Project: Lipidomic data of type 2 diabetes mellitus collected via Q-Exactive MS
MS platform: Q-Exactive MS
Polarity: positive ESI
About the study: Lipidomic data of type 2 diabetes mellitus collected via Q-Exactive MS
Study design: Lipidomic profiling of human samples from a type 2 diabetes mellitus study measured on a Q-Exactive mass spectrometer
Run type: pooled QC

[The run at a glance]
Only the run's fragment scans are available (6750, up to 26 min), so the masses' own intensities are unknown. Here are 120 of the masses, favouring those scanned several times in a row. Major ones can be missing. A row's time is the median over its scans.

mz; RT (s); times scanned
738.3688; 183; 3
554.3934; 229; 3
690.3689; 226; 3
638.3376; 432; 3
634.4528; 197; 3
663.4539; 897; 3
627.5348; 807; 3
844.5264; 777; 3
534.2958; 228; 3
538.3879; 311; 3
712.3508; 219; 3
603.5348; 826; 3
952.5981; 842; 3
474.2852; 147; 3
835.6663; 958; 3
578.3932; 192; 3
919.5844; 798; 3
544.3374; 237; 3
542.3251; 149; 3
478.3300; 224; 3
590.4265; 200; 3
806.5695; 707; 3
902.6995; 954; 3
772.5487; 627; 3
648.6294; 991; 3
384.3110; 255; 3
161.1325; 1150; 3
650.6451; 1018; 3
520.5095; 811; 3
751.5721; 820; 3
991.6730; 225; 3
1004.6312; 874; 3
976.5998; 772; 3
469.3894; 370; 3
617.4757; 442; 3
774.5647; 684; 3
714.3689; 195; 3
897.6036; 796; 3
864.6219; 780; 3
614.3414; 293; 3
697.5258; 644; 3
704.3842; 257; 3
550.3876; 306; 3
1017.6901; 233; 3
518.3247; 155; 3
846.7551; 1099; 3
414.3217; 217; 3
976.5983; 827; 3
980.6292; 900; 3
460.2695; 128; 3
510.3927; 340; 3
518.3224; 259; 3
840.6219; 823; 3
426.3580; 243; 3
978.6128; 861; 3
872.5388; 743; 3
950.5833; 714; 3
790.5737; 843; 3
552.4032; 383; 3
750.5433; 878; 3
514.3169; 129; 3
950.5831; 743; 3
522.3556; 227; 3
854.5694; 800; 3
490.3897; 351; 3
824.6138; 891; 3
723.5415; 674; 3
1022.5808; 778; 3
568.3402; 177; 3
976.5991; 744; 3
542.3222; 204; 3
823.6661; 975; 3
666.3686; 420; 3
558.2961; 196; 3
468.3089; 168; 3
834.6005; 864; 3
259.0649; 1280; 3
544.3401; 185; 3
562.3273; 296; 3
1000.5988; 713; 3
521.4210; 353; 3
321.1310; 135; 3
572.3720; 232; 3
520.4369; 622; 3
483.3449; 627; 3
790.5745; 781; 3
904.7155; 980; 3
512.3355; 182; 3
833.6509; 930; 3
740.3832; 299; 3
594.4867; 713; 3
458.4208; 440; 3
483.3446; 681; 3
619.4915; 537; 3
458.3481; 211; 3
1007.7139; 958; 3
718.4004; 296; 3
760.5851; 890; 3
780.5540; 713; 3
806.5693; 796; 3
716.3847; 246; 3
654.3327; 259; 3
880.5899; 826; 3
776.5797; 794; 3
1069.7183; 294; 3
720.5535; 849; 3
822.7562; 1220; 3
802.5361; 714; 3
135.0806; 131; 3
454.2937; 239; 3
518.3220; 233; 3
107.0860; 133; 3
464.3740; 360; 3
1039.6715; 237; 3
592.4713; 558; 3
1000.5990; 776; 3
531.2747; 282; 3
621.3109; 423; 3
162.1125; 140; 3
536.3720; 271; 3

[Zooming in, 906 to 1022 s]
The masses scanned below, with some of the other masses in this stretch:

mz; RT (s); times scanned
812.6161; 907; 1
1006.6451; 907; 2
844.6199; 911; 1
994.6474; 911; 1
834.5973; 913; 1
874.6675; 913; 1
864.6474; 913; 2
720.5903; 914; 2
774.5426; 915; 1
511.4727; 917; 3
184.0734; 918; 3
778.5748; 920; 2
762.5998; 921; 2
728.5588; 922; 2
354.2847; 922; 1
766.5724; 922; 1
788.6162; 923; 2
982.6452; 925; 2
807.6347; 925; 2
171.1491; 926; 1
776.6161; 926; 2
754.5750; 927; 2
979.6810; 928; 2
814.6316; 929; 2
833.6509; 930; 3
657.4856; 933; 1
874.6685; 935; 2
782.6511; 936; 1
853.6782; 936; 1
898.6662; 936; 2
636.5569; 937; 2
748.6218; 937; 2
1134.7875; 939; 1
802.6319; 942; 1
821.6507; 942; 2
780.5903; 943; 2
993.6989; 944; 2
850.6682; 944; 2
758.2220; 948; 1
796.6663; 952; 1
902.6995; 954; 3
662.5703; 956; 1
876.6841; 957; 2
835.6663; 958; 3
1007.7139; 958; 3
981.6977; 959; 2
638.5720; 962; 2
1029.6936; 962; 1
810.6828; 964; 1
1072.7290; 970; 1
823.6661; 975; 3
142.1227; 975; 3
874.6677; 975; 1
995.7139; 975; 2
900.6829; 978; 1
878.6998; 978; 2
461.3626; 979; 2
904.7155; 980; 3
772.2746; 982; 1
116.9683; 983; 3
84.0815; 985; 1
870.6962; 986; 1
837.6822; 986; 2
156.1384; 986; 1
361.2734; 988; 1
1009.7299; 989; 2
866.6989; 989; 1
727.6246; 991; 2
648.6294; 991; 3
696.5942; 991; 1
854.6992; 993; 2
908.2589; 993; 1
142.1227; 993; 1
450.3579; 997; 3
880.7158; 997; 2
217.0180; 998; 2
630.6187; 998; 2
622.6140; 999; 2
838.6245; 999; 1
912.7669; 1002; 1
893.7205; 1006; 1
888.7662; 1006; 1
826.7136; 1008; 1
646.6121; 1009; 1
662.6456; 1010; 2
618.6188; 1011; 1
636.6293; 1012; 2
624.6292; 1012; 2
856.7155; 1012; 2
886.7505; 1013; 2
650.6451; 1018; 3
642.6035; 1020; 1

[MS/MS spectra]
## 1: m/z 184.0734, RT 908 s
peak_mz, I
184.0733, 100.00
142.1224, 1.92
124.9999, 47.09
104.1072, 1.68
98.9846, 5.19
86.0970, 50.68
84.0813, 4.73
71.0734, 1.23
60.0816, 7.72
The ion is C5H15NO4P+. May be an in-source fragment. (p = 1.00).
Assigned peaks:
  60.0816 C3H10N+
  84.0813 C5H10N+
  86.0970 C5H12N+ (H3PO4 lost)
  98.9846 H4O4P+ (C5H11N lost)
  124.9999 C2H6O4P+ (C3H9N lost)
  184.0733 precursor

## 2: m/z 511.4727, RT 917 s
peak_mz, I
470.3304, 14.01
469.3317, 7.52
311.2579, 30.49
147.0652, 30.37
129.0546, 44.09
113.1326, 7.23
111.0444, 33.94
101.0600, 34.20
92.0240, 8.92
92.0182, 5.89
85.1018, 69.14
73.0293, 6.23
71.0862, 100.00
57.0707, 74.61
The ion is C32H63O4+. (p = 0.99). Class: Fatty Acyls.
Assigned peaks:
  57.0707 C4H9+
  71.0862 C5H11+
  73.0293 C3H5O2+
  85.1018 C6H13+
  101.0600 C5H9O2+
  111.0444 C6H7O2+
  113.1326 C8H17+
  129.0546 C6H9O3+
  147.0652 C6H11O4+

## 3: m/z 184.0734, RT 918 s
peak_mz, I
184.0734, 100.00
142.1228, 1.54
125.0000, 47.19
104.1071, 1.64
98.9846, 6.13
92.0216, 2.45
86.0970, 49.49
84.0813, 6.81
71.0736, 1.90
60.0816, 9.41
The ion is C5H15NO4P+. May be an in-source fragment. (p = 1.00).
Assigned peaks:
  60.0816 C3H10N+
  84.0813 C5H10N+
  86.0970 C5H12N+ (H3PO4 lost)
  98.9846 H4O4P+ (C5H11N lost)
  125.0000 C2H6O4P+ (C3H9N lost)
  184.0734 precursor

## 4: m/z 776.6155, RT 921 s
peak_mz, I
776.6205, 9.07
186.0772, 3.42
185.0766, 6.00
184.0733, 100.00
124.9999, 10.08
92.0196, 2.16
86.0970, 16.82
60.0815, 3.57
Level 3: PC 35:0 | C43H86NO8P | [M+H]+.
Assigned peaks:
  86.0970 C5H12N+
  124.9999 C2H6O4P+
  184.0733 C5H15NO4P+
  776.6205 precursor

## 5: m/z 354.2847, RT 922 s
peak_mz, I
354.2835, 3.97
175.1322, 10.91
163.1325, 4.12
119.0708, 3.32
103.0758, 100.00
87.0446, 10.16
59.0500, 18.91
C17H40NO6+; most likely C17H36O6 as [M+NH4]+. No structure assigned. (p = 0.95). Class: Organooxygen compounds.
Assigned peaks:
  59.0500 C3H7O+
  87.0446 C4H7O2+
  103.0758 C5H11O2+
  163.1325 C8H19O3+
  354.2835 precursor
Candidates for C17H36O6 [M+NH4]+, with the chance of each:
  42% CCCCOCCOCCOCOCCOCCOCCCC
  58% not listed

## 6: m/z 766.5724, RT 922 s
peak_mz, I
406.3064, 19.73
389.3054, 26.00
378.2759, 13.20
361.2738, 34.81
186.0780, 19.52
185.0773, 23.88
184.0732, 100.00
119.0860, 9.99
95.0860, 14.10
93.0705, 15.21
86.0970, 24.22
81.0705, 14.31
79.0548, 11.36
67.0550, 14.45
ether phosphatidylcholine; PC O-36:5; C44H80NO7P; [M+H]+.
Assigned peaks:
  67.0550 C5H7+
  79.0548 C6H7+
  81.0705 C6H9+
  86.0970 C5H12N+
  93.0705 C7H9+
  95.0860 C7H11+
  119.0860 C9H11+
  184.0732 C5H15NO4P+
  389.3054 C25H41O3+

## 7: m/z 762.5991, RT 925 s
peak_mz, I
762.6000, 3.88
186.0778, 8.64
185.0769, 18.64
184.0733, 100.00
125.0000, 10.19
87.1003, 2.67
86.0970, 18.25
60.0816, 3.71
phosphatidylcholine; PC 34:0; C42H84NO8P; [M+H]+.
Assigned peaks:
  86.0970 C5H12N+
  125.0000 C2H6O4P+
  184.0733 C5H15NO4P+
  762.6000 precursor

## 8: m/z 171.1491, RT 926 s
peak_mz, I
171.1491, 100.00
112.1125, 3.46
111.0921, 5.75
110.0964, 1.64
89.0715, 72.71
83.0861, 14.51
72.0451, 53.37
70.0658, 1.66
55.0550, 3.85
C9H19N2O+; most likely C9H18N2O as [M+H]+. No structure assigned. (p = 0.92).
Assigned peaks:
  55.0550 C4H7+
  72.0451 C3H6NO+ (C6H13N lost)
  83.0861 C6H11+ (C3H8N2O lost)
  89.0715 C3H9N2O+ (C6H10 lost)
  111.0921 C6H11N2+ (C3H8O lost)
  112.1125 C7H14N+ (C2H5NO lost)
  171.1491 precursor
Candidates for C9H18N2O [M+H]+, with the chance of each:
  28% 3-Cyclohexyl-1,1-dimethylurea, CN(C)C(=O)NC1CCCCC1
  72% not listed

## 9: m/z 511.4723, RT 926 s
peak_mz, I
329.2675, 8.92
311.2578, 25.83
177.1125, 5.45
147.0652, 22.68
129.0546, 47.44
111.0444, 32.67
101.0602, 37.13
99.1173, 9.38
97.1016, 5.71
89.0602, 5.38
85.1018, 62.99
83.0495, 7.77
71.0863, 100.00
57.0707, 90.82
The ion is C32H63O4+. (p = 0.99). Class: Fatty Acyls.
Assigned peaks:
  57.0707 C4H9+
  71.0863 C5H11+
  83.0495 C5H7O+
  85.1018 C6H13+
  97.1016 C7H13+
  99.1173 C7H15+
  101.0602 C5H9O2+
  111.0444 C6H7O2+
  129.0546 C6H9O3+
  147.0652 C6H11O4+

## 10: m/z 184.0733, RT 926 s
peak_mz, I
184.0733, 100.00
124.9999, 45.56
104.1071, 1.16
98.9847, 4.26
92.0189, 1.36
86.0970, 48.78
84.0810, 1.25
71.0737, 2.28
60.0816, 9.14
The ion is C5H15NO4P+. May be an in-source fragment. (p = 1.00).
Assigned peaks:
  60.0816 C3H10N+
  86.0970 C5H12N+ (H3PO4 lost)
  98.9847 H4O4P+ (C5H11N lost)
  124.9999 C2H6O4P+ (C3H9N lost)
  184.0733 precursor

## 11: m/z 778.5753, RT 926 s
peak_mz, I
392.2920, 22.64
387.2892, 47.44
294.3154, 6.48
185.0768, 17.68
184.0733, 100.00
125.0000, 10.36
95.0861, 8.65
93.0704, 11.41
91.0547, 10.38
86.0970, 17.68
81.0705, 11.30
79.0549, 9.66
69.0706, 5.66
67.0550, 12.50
The ion is C45H81NO7P+. (p = 1.00). Class: Glycerophospholipids.
Assigned peaks:
  67.0550 C5H7+
  69.0706 C5H9+
  79.0549 C6H7+
  81.0705 C6H9+
  86.0970 C5H12N+
  91.0547 C7H7+
  93.0704 C7H9+
  95.0861 C7H11+
  125.0000 C2H6O4P+
  184.0733 C5H15NO4P+

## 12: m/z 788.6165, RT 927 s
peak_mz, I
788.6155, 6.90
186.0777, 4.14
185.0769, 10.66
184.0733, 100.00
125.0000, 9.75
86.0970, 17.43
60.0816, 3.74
[M+H]+ of PC 36:1, C44H86NO8P (rule-based lipid annotation).
Assigned peaks:
  86.0970 C5H12N+
  125.0000 C2H6O4P+
  184.0733 C5H15NO4P+
  788.6155 precursor

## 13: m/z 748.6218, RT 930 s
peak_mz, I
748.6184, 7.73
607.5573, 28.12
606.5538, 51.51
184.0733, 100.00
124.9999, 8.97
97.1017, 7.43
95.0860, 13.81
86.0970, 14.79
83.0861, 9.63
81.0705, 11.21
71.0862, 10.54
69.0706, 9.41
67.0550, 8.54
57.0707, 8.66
[M+H]+ of PC O-34:0, C42H86NO7P (rule-based lipid annotation).
Assigned peaks:
  57.0707 C4H9+
  67.0550 C5H7+
  69.0706 C5H9+
  71.0862 C5H11+
  81.0705 C6H9+
  83.0861 C6H11+
  86.0970 C5H12N+
  95.0860 C7H11+
  97.1017 C7H13+
  124.9999 C2H6O4P+
  184.0733 C5H15NO4P+
  748.6184 precursor

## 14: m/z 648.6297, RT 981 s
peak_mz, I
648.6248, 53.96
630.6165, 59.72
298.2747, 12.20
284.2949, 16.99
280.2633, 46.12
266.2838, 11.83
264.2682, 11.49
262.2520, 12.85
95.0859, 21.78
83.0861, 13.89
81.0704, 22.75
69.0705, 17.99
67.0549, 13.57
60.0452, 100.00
Low-mass fragments fit 95.0859 C7H11+, 83.0861 C6H11+, 81.0704 C6H9+, 69.0705 C5H9+, 67.0549 C5H7+.

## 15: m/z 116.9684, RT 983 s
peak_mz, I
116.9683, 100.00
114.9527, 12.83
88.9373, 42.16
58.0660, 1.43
Reads as inorganic or metal-containing ion. (p = 0.80)

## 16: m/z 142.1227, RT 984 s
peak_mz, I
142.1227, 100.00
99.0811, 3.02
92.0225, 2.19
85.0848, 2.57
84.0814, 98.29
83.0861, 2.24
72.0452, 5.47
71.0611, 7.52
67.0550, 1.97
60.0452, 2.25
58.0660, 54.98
C8H16NO+; most likely C8H15NO as [M+H]+. No structure assigned. (p = 0.72).
Assigned peaks:
  58.0660 C3H8N+ (C5H8O lost)
  72.0452 C3H6NO+ (C5H10 lost)
  84.0814 C5H10N+ (C3H6O lost)
  142.1227 precursor

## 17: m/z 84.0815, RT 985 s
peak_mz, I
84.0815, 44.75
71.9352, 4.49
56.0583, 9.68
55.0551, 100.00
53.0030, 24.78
Tentative composition C5H10N+. (p = 0.85).
Assigned peaks:
  55.0551 C4H7+ (CH3N lost)
  84.0815 precursor

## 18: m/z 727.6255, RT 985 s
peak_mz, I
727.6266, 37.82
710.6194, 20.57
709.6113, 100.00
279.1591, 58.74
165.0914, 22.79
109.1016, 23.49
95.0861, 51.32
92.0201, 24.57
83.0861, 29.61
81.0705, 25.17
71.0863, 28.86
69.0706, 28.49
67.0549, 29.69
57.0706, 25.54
Tentative composition C47H83O5+. (p = 0.54).
Assigned peaks:
  57.0706 C4H9+
  67.0549 C5H7+
  69.0706 C5H9+
  71.0863 C5H11+
  81.0705 C6H9+
  83.0861 C6H11+
  95.0861 C7H11+
  109.1016 C8H13+
  165.0914 C10H13O2+
  279.1591 C16H23O4+
  727.6266 precursor

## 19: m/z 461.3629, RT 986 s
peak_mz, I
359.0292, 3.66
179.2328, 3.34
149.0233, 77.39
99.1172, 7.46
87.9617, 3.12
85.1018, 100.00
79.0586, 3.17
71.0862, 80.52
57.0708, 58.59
[M+H]+ of C29H48O4; a weak lead is CC(C)CCCCCCCCOC(=O)c1ccccc1C(=O)OCCCCCCCC(C)C or something close to it. (p = 0.51). Class: Benzene and substituted derivatives.
Assigned peaks:
  57.0708 C4H9+
  71.0862 C5H11+
  85.1018 C6H13+
  99.1172 C7H15+
  149.0233 C8H5O3+
Candidates for C29H48O4 [M+H]+, with the chance of each:
  16% CC(C)CCCCCCCCOC(=O)c1ccccc1C(=O)OCCCCCCCC(C)C
  8% 1-O-decyl 2-O-undecyl benzene-1,2-dicarboxylate, CCCCCCCCCCCOC(=O)c1ccccc1C(=O)OCCCCCCCCCC
  5% CC(C)CCCCCCCCCCOC(=O)c1ccccc1C(=O)OCCCCCC(C)C
  4% 1-O-decyl 2-O-(9-methyldecyl) benzene-1,2-dicarboxylate, CCCCCCCCCCOC(=O)c1ccccc1C(=O)OCCCCCCCCC(C)C
  3% 2-O-(8-methylnonyl) 1-O-undecyl benzene-1,2-dicarboxylate, CCCCCCCCCCCOC(=O)c1ccccc1C(=O)OCCCCCCCC(C)C
  64% not listed

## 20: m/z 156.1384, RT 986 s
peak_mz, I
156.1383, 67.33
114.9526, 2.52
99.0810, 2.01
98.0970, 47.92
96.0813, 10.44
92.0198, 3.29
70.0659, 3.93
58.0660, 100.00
[M+H]+ of C9H17NO; best candidate, uncertain: Triacetonamine, CC1(C)CC(=O)CC(C)(C)N1. (p = 0.66).
Assigned peaks:
  58.0660 C3H8N+ (C6H10O lost)
  96.0813 C6H10N+ (C3H8O lost)
  98.0970 C6H12N+ (C3H6O lost)
  156.1383 precursor
Candidates for C9H17NO [M+H]+, with the chance of each:
  66% Triacetonamine, CC1(C)CC(=O)CC(C)(C)N1
  34% not listed

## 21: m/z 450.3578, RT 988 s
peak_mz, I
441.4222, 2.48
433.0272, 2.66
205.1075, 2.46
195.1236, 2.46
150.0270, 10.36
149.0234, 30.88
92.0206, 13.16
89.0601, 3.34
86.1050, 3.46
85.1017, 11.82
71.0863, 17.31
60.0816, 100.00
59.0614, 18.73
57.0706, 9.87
Tentative composition C27H48NO4+. This ion alone may not settle the call. (p = 0.68).
Assigned peaks:
  57.0706 C4H9+
  71.0863 C5H11+
  85.1017 C6H13+
  149.0234 C8H5O3+

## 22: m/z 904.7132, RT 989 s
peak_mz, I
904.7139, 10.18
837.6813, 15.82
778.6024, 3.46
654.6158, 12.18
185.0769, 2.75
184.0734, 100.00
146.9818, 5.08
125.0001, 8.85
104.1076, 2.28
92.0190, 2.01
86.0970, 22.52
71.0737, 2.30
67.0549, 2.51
C54H99NO7P+; most likely C54H98NO7P as [M+H]+. No structure assigned. (p = 0.86).
Assigned peaks:
  86.0970 C5H12N+
  125.0001 C2H6O4P+
  184.0734 C5H15NO4P+
  837.6813 C53H92NO4P+•
  904.7139 precursor

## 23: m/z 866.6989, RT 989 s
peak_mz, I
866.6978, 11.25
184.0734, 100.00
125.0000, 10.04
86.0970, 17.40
Precursor ion composition C51H97NO7P+; no structure assigned.
Assigned peaks:
  86.0970 C5H12N+
  125.0000 C2H6O4P+
  184.0734 C5H15NO4P+
  866.6978 precursor

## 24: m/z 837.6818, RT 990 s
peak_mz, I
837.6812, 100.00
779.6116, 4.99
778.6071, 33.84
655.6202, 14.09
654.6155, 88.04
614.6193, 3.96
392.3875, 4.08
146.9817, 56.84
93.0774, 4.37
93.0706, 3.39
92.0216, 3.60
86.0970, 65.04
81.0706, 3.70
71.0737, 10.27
The ion is C47H95N2NaO6P+.

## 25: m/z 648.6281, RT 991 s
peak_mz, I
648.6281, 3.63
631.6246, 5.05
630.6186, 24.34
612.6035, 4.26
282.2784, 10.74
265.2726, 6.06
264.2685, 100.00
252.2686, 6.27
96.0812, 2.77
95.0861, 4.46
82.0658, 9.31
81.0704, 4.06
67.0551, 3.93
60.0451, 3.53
The ion is C42H82NO3+.

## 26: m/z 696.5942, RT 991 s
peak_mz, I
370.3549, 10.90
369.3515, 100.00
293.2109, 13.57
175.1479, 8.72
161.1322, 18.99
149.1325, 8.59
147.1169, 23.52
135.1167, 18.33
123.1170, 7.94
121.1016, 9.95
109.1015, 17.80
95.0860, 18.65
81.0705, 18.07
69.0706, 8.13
C45H78NO4+; most likely C45H74O4 as [M+NH4]+. No structure assigned.

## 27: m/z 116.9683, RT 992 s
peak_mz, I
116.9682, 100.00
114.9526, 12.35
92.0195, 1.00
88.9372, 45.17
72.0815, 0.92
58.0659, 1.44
Reads as inorganic or metal-containing ion. (p = 0.80)

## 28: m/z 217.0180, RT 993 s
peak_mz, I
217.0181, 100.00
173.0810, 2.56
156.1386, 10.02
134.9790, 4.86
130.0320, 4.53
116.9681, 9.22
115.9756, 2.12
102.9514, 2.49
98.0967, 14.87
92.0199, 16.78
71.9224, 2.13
Reads as inorganic or metal-containing ion. A better scan would help confirm this. (p = 0.78)

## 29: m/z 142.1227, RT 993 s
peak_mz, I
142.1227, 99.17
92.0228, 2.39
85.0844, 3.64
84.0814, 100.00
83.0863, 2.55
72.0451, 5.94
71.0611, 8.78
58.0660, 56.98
C8H16NO+; most likely C8H15NO as [M+H]+. No structure assigned. (p = 0.72).
Assigned peaks:
  58.0660 C3H8N+ (C5H8O lost)
  72.0451 C3H6NO+ (C5H10 lost)
  84.0814 C5H10N+ (C3H6O lost)
  142.1227 precursor

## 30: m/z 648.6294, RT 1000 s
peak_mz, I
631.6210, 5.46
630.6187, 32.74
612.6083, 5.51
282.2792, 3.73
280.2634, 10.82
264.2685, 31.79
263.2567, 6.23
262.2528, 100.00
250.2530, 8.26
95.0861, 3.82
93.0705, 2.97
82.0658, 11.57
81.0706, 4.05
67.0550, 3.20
Cer 42:2;O2, C42H81NO3, [M+H]+; ceramide by its class-specific fragments. Only the total of carbons and double bonds is known.
Assigned peaks:
  81.0706 C6H9+
  82.0658 C5H8N+
  250.2530 C17H32N+
  612.6083 C42H78NO+ (2 H2O lost)

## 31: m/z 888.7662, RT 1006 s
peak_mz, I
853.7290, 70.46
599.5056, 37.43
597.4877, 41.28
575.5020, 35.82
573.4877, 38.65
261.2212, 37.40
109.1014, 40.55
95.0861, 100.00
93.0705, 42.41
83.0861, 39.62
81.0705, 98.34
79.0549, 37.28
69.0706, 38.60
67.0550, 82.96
The ion is C55H102NO7+. (p = 0.97).
Assigned peaks:
  67.0550 C5H7+
  69.0706 C5H9+
  79.0549 C6H7+
  81.0705 C6H9+
  83.0861 C6H11+
  93.0705 C7H9+
  95.0861 C7H11+
  109.1014 C8H13+
  599.5056 C39H67O4+
  853.7290 C55H97O6+ (H2O + NH3 lost)

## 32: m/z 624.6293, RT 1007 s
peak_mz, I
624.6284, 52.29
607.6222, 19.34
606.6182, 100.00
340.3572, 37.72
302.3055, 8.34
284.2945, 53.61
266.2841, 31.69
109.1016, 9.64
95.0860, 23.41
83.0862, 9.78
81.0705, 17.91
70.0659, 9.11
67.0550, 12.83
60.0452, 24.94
[M+H]+ of Cer 40:0;O2, C40H81NO3.

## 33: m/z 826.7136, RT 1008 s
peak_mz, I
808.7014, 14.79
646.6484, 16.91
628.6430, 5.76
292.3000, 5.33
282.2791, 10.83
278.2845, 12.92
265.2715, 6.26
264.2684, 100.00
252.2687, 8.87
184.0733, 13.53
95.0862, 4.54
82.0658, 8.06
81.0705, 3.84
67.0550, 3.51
Level 3: HexCer 18:1;O2/25:0 | C49H95NO8 | [M+H]+.
Assigned peaks:
  82.0658 C5H8N+
  95.0862 C7H11+
  252.2687 C17H34N+
  278.2845 C19H36N+
  628.6430 C43H82NO+

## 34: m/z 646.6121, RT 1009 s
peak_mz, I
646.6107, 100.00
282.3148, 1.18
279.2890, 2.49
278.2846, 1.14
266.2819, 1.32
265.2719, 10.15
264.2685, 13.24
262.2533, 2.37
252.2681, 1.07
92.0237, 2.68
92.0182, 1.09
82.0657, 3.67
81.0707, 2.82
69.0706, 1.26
Appears at about the same time as scan 32, and the two masses fit one molecule, C40H81NO3, as [M+H]+ there and [M+Na]+ here. From this scan alone: ceramide; Cer 18:1;O2/24:2; C42H79NO3; [M+H]+.
Assigned peaks:
  69.0706 C5H9+
  81.0707 C6H9+
  82.0657 C5H8N+
  262.2533 C18H32N+
  278.2846 C19H36N+
  646.6107 precursor

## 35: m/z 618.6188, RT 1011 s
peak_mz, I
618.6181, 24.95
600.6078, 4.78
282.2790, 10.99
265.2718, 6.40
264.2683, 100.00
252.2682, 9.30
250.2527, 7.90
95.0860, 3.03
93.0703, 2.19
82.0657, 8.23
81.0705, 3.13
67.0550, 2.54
[M+H-H2O]+ of Cer 18:1;O2/23:0, C41H81NO3 (rule-based lipid annotation).
Assigned peaks:
  82.0657 C5H8N+
  618.6181 precursor

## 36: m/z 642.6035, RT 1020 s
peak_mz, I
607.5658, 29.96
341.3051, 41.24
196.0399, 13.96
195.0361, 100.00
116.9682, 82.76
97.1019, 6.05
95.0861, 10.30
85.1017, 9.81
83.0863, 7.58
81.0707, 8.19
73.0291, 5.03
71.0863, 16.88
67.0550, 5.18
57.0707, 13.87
diacylglycerol; DG 18:0_18:0; C39H76O5; [M+NH4]+.
Assigned peaks:
  57.0707 C4H9+
  67.0550 C5H7+
  71.0863 C5H11+
  73.0291 C3H5O2+
  81.0707 C6H9+
  83.0863 C6H11+
  85.1017 C6H13+
  95.0861 C7H11+
  97.1019 C7H13+

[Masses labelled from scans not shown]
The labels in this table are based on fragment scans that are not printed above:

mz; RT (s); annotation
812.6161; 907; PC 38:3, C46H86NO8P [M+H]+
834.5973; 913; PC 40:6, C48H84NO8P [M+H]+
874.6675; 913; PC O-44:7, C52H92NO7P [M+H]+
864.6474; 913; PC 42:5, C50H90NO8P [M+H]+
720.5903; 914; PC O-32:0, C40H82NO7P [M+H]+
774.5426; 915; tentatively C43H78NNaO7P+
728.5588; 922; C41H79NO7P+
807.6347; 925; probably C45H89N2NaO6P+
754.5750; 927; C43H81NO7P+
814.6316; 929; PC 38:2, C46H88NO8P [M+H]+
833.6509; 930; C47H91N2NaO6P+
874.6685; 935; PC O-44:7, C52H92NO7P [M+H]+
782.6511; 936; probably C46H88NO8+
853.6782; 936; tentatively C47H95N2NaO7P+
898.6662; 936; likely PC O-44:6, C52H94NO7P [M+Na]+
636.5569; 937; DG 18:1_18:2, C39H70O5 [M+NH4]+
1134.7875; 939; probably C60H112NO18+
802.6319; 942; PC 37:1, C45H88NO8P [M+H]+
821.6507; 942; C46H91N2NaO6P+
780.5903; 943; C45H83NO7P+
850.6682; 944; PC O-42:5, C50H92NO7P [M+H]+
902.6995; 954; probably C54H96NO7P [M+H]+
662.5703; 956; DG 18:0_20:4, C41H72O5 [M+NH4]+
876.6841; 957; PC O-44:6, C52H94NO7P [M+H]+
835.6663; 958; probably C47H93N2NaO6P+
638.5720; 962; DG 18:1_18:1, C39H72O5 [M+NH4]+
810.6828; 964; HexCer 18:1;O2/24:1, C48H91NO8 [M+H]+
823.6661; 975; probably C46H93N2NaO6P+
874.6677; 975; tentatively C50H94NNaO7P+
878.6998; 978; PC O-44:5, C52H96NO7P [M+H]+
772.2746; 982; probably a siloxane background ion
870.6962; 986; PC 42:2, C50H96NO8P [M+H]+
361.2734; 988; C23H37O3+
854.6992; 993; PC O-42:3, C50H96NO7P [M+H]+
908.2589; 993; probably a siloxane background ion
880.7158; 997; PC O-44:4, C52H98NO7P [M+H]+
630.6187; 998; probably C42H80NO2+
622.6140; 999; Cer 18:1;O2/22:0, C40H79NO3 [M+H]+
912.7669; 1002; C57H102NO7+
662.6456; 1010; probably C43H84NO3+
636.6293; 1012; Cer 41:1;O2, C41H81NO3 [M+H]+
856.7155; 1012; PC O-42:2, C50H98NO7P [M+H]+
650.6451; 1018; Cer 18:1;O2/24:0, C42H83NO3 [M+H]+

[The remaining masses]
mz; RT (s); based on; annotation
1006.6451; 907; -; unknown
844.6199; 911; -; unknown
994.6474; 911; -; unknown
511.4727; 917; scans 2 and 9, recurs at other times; C32H63O4+ (perhaps background, or a peak's tail)
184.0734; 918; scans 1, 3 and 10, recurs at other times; C5H15NO4P+ (perhaps background, or a peak's tail)
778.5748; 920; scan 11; C45H81NO7P+
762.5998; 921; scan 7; PC 34:0, C42H84NO8P [M+H]+
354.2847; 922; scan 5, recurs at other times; probably C17H36O6 [M+NH4]+ (perhaps background, or a peak's tail)
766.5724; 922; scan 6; PC O-36:5, C44H80NO7P [M+H]+
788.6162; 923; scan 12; PC 36:1, C44H86NO8P [M+H]+
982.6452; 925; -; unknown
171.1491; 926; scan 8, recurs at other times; probably C9H18N2O [M+H]+ (perhaps background, or a peak's tail)
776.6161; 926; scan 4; PC 35:0, C43H86NO8P [M+H]+
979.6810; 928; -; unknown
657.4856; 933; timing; probably [M+K]+ of the molecule that gives 636.5569 (DG 18:1_18:2)
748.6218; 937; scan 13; PC O-34:0, C42H86NO7P [M+H]+
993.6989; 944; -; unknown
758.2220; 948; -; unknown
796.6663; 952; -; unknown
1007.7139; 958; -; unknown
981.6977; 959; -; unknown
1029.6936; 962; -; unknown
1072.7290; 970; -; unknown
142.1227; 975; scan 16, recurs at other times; probably C8H15NO [M+H]+ (perhaps background, or a peak's tail)
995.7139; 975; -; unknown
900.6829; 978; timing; probably [M+Na]+ of the molecule that gives 878.6998 (PC O-44:5)
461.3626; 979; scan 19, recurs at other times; tentatively CC(C)CCCCCCCCOC(=O)c1ccccc1C(=O)OCCCCCCCC(C)C or an isomer, C29H48O4 [M+H]+, usually a lab contaminant (perhaps background, or a peak's tail)
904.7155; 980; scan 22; probably C54H98NO7P [M+H]+
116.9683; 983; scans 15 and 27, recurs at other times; probably an inorganic or metal-containing ion (perhaps background, or a peak's tail)
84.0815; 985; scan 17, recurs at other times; tentatively C5H10N+ (perhaps background, or a peak's tail)
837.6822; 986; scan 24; probably C47H95N2NaO6P+
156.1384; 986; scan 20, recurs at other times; tentatively Triacetonamine, C9H17NO [M+H]+, usually a lab contaminant (perhaps background, or a peak's tail)
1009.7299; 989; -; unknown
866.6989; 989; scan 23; C51H97NO7P+
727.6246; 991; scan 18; tentatively C47H83O5+
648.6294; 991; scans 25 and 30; Cer 42:2;O2, C42H81NO3 [M+H]+
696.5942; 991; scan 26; probably C45H74O4 [M+NH4]+
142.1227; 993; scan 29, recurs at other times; probably C8H15NO [M+H]+ (perhaps background, or a peak's tail)
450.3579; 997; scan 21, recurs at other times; tentatively C27H48NO4+ (perhaps background, or a peak's tail)
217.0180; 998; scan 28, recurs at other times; probably an inorganic or metal-containing ion (perhaps background, or a peak's tail)
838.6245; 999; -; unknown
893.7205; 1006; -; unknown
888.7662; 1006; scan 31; C55H102NO7+
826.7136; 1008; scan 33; HexCer 18:1;O2/25:0, C49H95NO8 [M+H]+
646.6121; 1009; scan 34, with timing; Cer 18:1;O2/24:2, C42H79NO3 [M+H]+, though it may just be [M+Na]+ of the molecule that gives 624.6292 (likely Cer 40:0;O2)
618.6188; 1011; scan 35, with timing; probably [M+H-H2O]+ of the molecule that gives 636.6293 (Cer 41:1;O2)
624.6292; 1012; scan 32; likely Cer 40:0;O2, C40H81NO3 [M+H]+
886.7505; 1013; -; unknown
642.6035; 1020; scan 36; DG 18:0_18:0, C39H76O5 [M+NH4]+

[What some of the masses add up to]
- At 937 s, 2 masses probably come from one molecule, DG 18:1_18:2 (C39H70O5): 636.5569 [M+NH4]+ and 657.4856 [M+K]+.
- At 978 s, 2 masses probably come from one molecule, PC O-44:5 (C52H96NO7P): 878.6998 [M+H]+ and 900.6829 [M+Na]+.
- At 1012 s, 2 masses probably come from one molecule, Cer 41:1;O2 (C41H81NO3): 636.6293 [M+H]+ and 618.6188 [M+H-H2O]+.